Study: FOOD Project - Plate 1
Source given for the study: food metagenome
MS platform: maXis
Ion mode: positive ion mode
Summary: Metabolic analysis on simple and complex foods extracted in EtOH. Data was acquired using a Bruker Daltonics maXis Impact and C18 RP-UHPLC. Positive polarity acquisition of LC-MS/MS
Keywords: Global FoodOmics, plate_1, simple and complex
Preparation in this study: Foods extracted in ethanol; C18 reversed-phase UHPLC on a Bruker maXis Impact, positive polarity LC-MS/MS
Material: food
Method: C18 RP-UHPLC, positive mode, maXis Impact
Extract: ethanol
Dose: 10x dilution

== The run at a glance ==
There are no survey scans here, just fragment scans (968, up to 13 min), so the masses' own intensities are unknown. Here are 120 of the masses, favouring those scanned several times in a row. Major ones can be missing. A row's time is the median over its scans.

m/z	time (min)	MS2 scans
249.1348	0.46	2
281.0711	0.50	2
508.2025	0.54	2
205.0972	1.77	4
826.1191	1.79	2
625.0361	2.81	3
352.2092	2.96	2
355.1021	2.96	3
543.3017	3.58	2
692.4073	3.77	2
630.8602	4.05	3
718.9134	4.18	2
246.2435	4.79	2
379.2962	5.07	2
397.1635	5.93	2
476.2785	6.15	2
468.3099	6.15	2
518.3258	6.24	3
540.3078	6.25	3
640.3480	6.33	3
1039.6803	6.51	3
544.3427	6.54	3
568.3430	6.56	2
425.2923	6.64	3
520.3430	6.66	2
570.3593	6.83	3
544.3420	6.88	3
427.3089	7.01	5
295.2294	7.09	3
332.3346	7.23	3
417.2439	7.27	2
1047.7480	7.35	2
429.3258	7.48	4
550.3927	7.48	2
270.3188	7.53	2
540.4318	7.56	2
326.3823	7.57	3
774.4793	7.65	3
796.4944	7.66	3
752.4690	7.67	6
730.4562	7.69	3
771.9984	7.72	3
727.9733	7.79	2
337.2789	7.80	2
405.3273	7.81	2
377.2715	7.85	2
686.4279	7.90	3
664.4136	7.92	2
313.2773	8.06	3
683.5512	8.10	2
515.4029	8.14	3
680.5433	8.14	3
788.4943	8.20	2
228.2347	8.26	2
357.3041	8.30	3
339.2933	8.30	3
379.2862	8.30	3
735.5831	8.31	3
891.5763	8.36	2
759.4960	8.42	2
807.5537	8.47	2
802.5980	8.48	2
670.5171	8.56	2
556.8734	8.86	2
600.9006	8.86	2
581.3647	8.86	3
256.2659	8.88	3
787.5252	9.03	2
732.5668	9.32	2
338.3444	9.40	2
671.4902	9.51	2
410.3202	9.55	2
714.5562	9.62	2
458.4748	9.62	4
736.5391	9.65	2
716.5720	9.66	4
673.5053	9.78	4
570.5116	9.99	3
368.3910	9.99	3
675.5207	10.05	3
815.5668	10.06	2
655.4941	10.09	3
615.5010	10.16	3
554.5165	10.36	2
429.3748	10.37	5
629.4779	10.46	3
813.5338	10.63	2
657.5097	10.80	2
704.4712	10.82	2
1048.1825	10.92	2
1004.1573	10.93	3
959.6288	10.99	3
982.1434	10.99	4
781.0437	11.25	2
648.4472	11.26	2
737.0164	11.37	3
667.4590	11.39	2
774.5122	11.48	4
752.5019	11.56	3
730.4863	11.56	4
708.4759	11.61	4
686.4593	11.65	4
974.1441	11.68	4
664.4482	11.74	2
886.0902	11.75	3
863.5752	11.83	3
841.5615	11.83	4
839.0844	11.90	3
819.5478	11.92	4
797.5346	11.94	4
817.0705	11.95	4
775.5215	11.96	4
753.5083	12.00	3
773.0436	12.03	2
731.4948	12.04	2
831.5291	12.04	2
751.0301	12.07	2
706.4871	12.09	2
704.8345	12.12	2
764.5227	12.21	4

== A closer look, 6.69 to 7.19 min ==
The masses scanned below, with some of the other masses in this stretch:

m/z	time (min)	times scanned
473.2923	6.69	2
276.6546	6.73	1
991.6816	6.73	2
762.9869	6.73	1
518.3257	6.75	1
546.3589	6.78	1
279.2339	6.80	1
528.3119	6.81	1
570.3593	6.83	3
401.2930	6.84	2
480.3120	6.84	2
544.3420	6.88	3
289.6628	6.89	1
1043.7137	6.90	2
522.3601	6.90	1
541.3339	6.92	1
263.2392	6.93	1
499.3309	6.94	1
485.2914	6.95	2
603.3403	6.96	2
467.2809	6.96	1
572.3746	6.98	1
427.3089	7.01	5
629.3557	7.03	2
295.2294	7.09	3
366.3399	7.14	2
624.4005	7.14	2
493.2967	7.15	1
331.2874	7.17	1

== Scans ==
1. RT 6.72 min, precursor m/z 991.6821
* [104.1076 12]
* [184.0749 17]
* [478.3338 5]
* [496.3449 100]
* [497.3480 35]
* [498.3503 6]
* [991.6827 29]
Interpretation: Tentatively the lipid LPC 16:0 (C24H50NO7P, [2M+H]+). Another ion of the same compound would help confirm this.
Annotated peaks: 104.1076 C5H14NO+; 991.6827 precursor

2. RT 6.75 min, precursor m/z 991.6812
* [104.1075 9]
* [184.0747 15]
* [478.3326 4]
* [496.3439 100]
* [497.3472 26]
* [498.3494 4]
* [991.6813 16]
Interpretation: Tentatively the lipid LPC 16:0 (C24H50NO7P, [2M+H]+). Another ion of the same compound would help confirm this.
Annotated peaks: 104.1075 C5H14NO+; 991.6813 precursor

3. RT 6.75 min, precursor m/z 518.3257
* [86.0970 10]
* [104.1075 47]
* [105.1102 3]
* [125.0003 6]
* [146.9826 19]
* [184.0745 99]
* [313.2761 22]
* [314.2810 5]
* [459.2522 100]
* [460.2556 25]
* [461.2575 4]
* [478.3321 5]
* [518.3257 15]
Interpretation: Comes out with scan 1, and the two masses fit one molecule, C24H50NO7P, as [2M+H]+ there and [M+Na]+ here. Level 3: C24H50NO7P | [M+Na]+ | LPC 16:0 or isomer.
Annotated peaks: 86.0970 C5H12N+; 104.1075 C5H14NO+; 459.2522 C21H41NaO7P+ loss of C3H9N

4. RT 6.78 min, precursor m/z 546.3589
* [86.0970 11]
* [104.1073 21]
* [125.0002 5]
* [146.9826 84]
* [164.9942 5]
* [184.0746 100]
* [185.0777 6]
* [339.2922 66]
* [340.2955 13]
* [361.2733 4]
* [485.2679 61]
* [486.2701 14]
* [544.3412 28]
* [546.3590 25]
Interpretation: Likely formula C28H52NO7P ([M+H]+, ion C28H53NO7P+). Likely class: Glycerophospholipids.
Annotated peaks: 86.0970 C5H12N+; 104.1073 C5H14NO+; 125.0002 C2H6O4P+; 146.9826 C4H4O4P+; 164.9942 C4H6O5P+; 339.2922 C21H39O3+; 546.3590 precursor

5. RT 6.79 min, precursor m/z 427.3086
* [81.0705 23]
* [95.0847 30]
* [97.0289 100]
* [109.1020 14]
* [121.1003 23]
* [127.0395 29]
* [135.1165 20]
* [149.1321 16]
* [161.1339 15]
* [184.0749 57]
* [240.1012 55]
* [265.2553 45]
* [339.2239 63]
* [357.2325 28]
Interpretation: Mass differences fit C6H10O5 to 265.2553. By mass alone: 109.1020 C8H13+, 81.0705 C6H9+.

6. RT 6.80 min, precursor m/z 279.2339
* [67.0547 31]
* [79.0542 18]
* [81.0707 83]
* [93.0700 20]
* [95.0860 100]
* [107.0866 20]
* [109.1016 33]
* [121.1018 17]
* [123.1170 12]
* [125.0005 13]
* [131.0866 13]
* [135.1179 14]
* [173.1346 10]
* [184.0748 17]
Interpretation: Likely the lipid FA 18:3 (C18H30O2, [M+H]+).
Annotated peaks: 67.0547 C5H7+; 79.0542 C6H7+; 81.0707 C6H9+; 93.0700 C7H9+; 95.0860 C7H11+; 107.0866 C8H11+; 109.1016 C8H13+; 121.1018 C9H13+; 123.1170 C9H15+; 131.0866 C10H11+; 135.1179 C10H15+

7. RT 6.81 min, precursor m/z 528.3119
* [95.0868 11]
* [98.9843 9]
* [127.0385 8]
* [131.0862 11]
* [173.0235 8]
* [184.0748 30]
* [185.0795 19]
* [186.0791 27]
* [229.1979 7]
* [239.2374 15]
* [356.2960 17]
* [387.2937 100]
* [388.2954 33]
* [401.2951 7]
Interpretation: Ion formula C27H47NO7P+; adduct and structure open.
Annotated peaks: 95.0868 C7H11+; 98.9843 H4O4P+; 127.0385 C6H7O3+; 131.0862 C10H11+; 185.0795 C9H13O4+; 239.2374 C16H31O+; 356.2960 C24H38NO+; 387.2937 C25H39O3+

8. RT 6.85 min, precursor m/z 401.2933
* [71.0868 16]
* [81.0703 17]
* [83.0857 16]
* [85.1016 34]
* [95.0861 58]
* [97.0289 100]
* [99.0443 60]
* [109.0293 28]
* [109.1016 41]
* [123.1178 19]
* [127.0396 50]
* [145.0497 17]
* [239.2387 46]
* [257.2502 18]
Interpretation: Ion formula C22H41O6+; adduct and structure open.
Annotated peaks: 71.0868 C5H11+; 81.0703 C6H9+; 83.0857 C6H11+; 85.1016 C6H13+; 95.0861 C7H11+; 97.0289 C5H5O2+; 99.0443 C5H7O2+; 109.0293 C6H5O2+; 109.1016 C8H13+; 123.1178 C9H15+; 127.0396 C6H7O3+; 145.0497 C6H9O4+; 239.2387 C16H31O+; 257.2502 C16H33O2+

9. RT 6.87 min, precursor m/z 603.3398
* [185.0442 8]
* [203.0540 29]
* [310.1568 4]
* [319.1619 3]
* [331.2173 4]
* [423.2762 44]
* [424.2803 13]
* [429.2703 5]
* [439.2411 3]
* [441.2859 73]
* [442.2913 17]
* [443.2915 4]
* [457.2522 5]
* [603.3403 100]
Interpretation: Likely formula C28H52O12 ([M+Na]+, ion C28H52NaO12+).
Annotated peaks: 423.2762 C22H40NaO6+; 429.2703 C19H41O10+; 603.3403 precursor

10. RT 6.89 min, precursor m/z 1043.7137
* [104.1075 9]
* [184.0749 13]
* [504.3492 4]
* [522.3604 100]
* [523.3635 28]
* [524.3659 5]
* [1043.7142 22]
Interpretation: Ion formula C52H105N2O14P2+; adduct and structure open. Some main peaks are unassigned, so the spectrum may be mixed.

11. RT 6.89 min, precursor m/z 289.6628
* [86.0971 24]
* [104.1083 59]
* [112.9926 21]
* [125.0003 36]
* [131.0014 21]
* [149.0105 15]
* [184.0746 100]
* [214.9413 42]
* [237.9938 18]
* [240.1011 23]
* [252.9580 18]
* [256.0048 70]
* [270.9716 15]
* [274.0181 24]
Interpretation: By mass alone: 86.0971 C5H12N+.

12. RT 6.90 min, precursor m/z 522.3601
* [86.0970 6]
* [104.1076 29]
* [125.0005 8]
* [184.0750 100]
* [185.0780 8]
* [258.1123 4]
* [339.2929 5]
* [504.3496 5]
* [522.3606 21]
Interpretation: Ion formula C26H53NO7P+; adduct and structure open.
Annotated peaks: 86.0970 C5H12N+; 104.1076 C5H14NO+; 125.0005 C2H6O4P+; 504.3496 C26H51NO6P+ loss of H2O; 522.3606 precursor

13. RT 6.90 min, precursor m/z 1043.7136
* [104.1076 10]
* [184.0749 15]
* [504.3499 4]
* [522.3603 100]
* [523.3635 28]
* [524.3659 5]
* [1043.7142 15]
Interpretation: Ion formula C52H105N2O14P2+; adduct and structure open. Some main peaks are unassigned, so the spectrum may be mixed.

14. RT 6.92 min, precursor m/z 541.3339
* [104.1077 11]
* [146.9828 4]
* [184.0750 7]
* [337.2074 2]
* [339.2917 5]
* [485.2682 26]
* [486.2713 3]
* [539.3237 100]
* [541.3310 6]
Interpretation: Best ion formula, uncertain: C27H51NaO7P+. Another ion of the same compound would help confirm this. Some main peaks are unassigned, so the spectrum may be mixed.

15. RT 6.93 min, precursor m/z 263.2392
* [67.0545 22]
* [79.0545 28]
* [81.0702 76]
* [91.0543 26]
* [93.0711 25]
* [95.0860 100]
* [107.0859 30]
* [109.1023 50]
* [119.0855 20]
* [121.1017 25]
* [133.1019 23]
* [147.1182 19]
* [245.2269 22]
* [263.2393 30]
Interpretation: Ion formula C18H31O+; adduct and structure open.
Annotated peaks: 67.0545 C5H7+; 79.0545 C6H7+; 81.0702 C6H9+; 91.0543 C7H7+; 93.0711 C7H9+; 95.0860 C7H11+; 107.0859 C8H11+; 109.1023 C8H13+; 119.0855 C9H11+; 121.1017 C9H13+; 133.1019 C10H13+; 147.1182 C11H15+; 245.2269 C18H29+ loss of H2O; 263.2393 precursor

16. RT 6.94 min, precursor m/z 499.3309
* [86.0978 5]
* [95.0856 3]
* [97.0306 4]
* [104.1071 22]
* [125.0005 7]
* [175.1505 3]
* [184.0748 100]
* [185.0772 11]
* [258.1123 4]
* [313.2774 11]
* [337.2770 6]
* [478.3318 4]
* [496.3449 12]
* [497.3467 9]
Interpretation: By mass alone: 104.1071 C5H14NO+, 86.0978 C5H12N+. Often a marker: 104.1071 (choline); isomers are possible.

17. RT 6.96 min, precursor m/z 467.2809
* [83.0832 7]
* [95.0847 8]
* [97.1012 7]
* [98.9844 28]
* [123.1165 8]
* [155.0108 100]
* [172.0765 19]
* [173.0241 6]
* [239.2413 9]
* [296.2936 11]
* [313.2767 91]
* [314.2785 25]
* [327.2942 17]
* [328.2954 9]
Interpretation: Best ion formula, uncertain: C22H44O8P+. This scan alone may not settle the call.
Annotated peaks: 95.0847 C7H11+; 97.1012 C7H13+; 98.9844 H4O4P+; 123.1165 C9H15+; 155.0108 C3H8O5P+; 313.2767 C19H37O3+

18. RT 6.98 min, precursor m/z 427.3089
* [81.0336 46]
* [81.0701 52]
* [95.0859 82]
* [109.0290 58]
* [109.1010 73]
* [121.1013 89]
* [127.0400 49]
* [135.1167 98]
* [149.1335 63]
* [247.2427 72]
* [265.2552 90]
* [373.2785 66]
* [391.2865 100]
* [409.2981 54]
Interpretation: Best ion formula, uncertain: C24H43O6+.
Annotated peaks: 81.0336 C5H5O+; 81.0701 C6H9+; 95.0859 C7H11+; 109.0290 C6H5O2+; 109.1010 C8H13+; 121.1013 C9H13+; 127.0400 C6H7O3+; 135.1167 C10H15+; 149.1335 C11H17+; 247.2427 C18H31+; 265.2552 C18H33O+; 391.2865 C24H39O4+ loss of 2 H2O; 409.2981 C24H41O5+ loss of H2O

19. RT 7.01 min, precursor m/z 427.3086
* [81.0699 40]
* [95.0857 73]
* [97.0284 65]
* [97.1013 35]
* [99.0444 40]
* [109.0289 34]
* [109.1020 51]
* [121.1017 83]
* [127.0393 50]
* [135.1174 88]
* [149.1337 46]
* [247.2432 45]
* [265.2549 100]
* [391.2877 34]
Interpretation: Best ion formula, uncertain: C24H43O6+.
Annotated peaks: 81.0699 C6H9+; 95.0857 C7H11+; 97.0284 C5H5O2+; 97.1013 C7H13+; 99.0444 C5H7O2+; 109.0289 C6H5O2+; 109.1020 C8H13+; 121.1017 C9H13+; 127.0393 C6H7O3+; 135.1174 C10H15+; 149.1337 C11H17+; 247.2432 C18H31+; 265.2549 C18H33O+; 391.2877 C24H39O4+ loss of 2 H2O

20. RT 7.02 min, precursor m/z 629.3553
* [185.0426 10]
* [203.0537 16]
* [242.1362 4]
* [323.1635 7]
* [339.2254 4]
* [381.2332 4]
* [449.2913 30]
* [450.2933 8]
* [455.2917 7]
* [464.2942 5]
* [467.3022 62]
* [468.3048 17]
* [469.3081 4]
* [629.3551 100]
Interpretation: Likely formula C30H54O12 ([M+Na]+, ion C30H54NaO12+).
Annotated peaks: 449.2913 C24H42NaO6+; 629.3551 precursor
Structure candidates for C30H54O12 [M+Na]+, most likely first: 8% CCCCCCCCC=CCCCCCCCC(=O)OCC1OC(CO)(OC2OC(CO)C(O)C(O)C2O)C(O)C1O; 7% CCCCCCCCC=CCCCCCCCC(=O)OC1C(O)C(CO)OC1(CO)OC1OC(CO)C(O)C(O)C1O; 6% CCCCCCCCC=CCCCCCCCC(=O)OCC1OC(OC2OC(CO)C(O)C(O)C2O)C(O)C(O)C1O; 3% CCCCCCCCC=CCCCCCCCC(=O)OCC1(OC2OC(CO)C(O)C(O)C2O)OC(CO)C(O)C1O; 76% none of these

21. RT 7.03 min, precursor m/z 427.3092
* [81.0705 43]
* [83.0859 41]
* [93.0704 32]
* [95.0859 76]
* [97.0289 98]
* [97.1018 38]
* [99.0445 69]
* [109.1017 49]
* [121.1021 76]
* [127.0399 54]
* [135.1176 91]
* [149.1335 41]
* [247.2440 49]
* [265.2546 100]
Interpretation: Best ion formula, uncertain: C24H43O6+.
Annotated peaks: 81.0705 C6H9+; 83.0859 C6H11+; 93.0704 C7H9+; 95.0859 C7H11+; 97.0289 C5H5O2+; 97.1018 C7H13+; 99.0445 C5H7O2+; 109.1017 C8H13+; 121.1021 C9H13+; 127.0399 C6H7O3+; 135.1176 C10H15+; 149.1335 C11H17+; 247.2440 C18H31+; 265.2546 C18H33O+

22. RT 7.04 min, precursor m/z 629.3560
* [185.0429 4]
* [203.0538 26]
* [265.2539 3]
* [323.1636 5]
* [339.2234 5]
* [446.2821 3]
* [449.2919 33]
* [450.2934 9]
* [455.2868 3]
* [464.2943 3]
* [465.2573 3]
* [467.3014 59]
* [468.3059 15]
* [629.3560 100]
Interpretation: Likely formula C30H54O12 ([M+Na]+, ion C30H54NaO12+).
Annotated peaks: 265.2539 C18H33O+; 449.2919 C24H42NaO6+; 455.2868 C21H43O10+; 629.3560 precursor
Structure candidates for C30H54O12 [M+Na]+, most likely first: 8% CCCCCCCCC=CCCCCCCCC(=O)OCC1OC(CO)(OC2OC(CO)C(O)C(O)C2O)C(O)C1O; 7% CCCCCCCCC=CCCCCCCCC(=O)OC1C(O)C(CO)OC1(CO)OC1OC(CO)C(O)C(O)C1O; 6% CCCCCCCCC=CCCCCCCCC(=O)OCC1OC(OC2OC(CO)C(O)C(O)C2O)C(O)C(O)C1O; 3% CCCCCCCCC=CCCCCCCCC(=O)OCC1(OC2OC(CO)C(O)C(O)C2O)OC(CO)C(O)C1O; 76% none of these

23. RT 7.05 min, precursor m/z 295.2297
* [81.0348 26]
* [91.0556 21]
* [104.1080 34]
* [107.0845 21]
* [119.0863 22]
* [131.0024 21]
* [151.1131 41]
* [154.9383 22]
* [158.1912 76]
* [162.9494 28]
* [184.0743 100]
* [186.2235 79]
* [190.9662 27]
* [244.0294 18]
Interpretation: By mass alone: 158.1912 C10H24N+, 104.1080 C5H14NO+. Often a marker: 104.1080 (choline); isomers are possible.

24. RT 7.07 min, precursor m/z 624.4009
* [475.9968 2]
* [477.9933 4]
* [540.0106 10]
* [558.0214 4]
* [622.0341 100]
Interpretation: Best ion formula, uncertain: C30H58NO12+. Another ion of the same compound would help confirm this. Some main peaks are unassigned, so the spectrum may be mixed.

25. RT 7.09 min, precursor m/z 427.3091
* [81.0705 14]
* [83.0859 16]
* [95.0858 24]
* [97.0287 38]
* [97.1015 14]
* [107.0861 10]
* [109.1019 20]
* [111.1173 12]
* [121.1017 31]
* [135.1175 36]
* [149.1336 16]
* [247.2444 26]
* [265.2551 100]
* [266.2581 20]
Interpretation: Best ion formula, uncertain: C24H43O6+.
Annotated peaks: 81.0705 C6H9+; 83.0859 C6H11+; 95.0858 C7H11+; 97.0287 C5H5O2+; 97.1015 C7H13+; 107.0861 C8H11+; 109.1019 C8H13+; 111.1173 C8H15+; 121.1017 C9H13+; 135.1175 C10H15+; 149.1336 C11H17+; 247.2444 C18H31+; 265.2551 C18H33O+

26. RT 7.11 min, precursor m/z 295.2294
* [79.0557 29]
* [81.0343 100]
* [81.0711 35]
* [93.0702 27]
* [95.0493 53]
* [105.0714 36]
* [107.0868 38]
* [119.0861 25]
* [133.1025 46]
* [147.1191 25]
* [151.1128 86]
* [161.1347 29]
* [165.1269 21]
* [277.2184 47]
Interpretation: Tentatively the lipid FA 18:3;O (C18H30O3, [M+H]+).
Annotated peaks: 79.0557 C6H7+; 81.0343 C5H5O+; 81.0711 C6H9+; 93.0702 C7H9+; 95.0493 C6H7O+; 105.0714 C8H9+; 107.0868 C8H11+; 119.0861 C9H11+; 133.1025 C10H13+; 151.1128 C10H15O+; 165.1269 C11H17O+; 277.2184 C18H29O2+ loss of H2O

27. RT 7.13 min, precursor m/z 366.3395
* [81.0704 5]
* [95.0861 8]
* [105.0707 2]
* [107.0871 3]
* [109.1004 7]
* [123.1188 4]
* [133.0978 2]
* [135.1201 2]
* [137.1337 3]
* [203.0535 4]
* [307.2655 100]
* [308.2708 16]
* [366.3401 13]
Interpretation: Likely formula C23H44NO2 ([M]+, ion C23H44NO2+).
Annotated peaks: 81.0704 C6H9+; 95.0861 C7H11+; 109.1004 C8H13+; 307.2655 C20H35O2+ loss of C3H9N; 366.3401 precursor

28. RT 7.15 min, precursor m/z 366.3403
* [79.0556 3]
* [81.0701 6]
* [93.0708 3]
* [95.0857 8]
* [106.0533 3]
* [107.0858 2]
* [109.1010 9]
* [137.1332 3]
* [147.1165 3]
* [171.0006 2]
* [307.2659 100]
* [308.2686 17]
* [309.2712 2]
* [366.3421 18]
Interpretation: Likely formula C23H44NO2 ([M]+, ion C23H44NO2+).
Annotated peaks: 81.0701 C6H9+; 95.0857 C7H11+; 109.1010 C8H13+; 307.2659 C20H35O2+ loss of C3H9N

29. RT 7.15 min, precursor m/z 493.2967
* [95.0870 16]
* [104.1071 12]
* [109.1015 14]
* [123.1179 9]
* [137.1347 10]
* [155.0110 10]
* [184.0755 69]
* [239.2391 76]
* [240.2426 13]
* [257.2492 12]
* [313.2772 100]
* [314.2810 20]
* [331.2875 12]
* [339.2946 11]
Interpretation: By mass alone: 123.1179 C9H15+, 104.1071 C5H14NO+, 95.0870 C7H11+.

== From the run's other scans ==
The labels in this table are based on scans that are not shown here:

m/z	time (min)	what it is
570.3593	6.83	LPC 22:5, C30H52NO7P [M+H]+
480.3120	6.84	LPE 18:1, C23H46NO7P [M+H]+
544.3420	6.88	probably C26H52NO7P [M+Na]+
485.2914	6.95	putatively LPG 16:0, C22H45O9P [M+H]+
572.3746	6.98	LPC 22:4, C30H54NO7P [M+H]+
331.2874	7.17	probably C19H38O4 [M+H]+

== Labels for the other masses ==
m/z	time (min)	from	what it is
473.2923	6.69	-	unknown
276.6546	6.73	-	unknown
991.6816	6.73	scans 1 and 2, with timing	probably [2M+H]+ of the molecule that gives 518.3257 (tentatively LPC 16:0 or an isomer)
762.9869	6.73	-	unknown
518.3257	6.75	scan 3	tentatively LPC 16:0 or an isomer, C24H50NO7P [M+Na]+
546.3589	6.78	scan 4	probably C28H52NO7P [M+H]+
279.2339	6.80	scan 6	likely FA 18:3, C18H30O2 [M+H]+
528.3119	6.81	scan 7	C27H47NO7P+
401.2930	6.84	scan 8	C22H41O6+
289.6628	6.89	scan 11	unknown
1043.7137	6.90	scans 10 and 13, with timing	probably [2M+H]+ of the molecule that gives 544.3420 (C26H52NO7P)
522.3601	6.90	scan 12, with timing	probably [M+H]+ of the molecule that gives 544.3420 (C26H52NO7P)
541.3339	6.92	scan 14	tentatively C27H51NaO7P+ (the spectrum may be mixed)
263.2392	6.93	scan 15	C18H31O+
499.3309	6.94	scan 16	unknown
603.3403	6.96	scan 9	probably C28H52O12 [M+Na]+
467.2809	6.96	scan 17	tentatively C22H44O8P+
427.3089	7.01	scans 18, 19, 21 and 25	tentatively C24H43O6+
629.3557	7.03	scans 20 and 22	probably C30H54O12 [M+Na]+
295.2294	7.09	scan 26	tentatively FA 18:3;O, C18H30O3 [M+H]+
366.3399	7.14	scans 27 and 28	probably C23H44NO2 [M]+
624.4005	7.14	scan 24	tentatively C30H58NO12+ (the spectrum may be mixed)
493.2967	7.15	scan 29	unknown

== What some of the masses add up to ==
- At 6.75 min, 2 masses probably come from one molecule, tentatively LPC 16:0 or an isomer (C24H50NO7P): 518.3257 [M+Na]+ and 991.6816 [2M+H]+.
- At 6.88 min, 3 masses probably come from one molecule, C26H52NO7P: 544.3420 [M+Na]+, 522.3601 [M+H]+ and 1043.7137 [2M+H]+.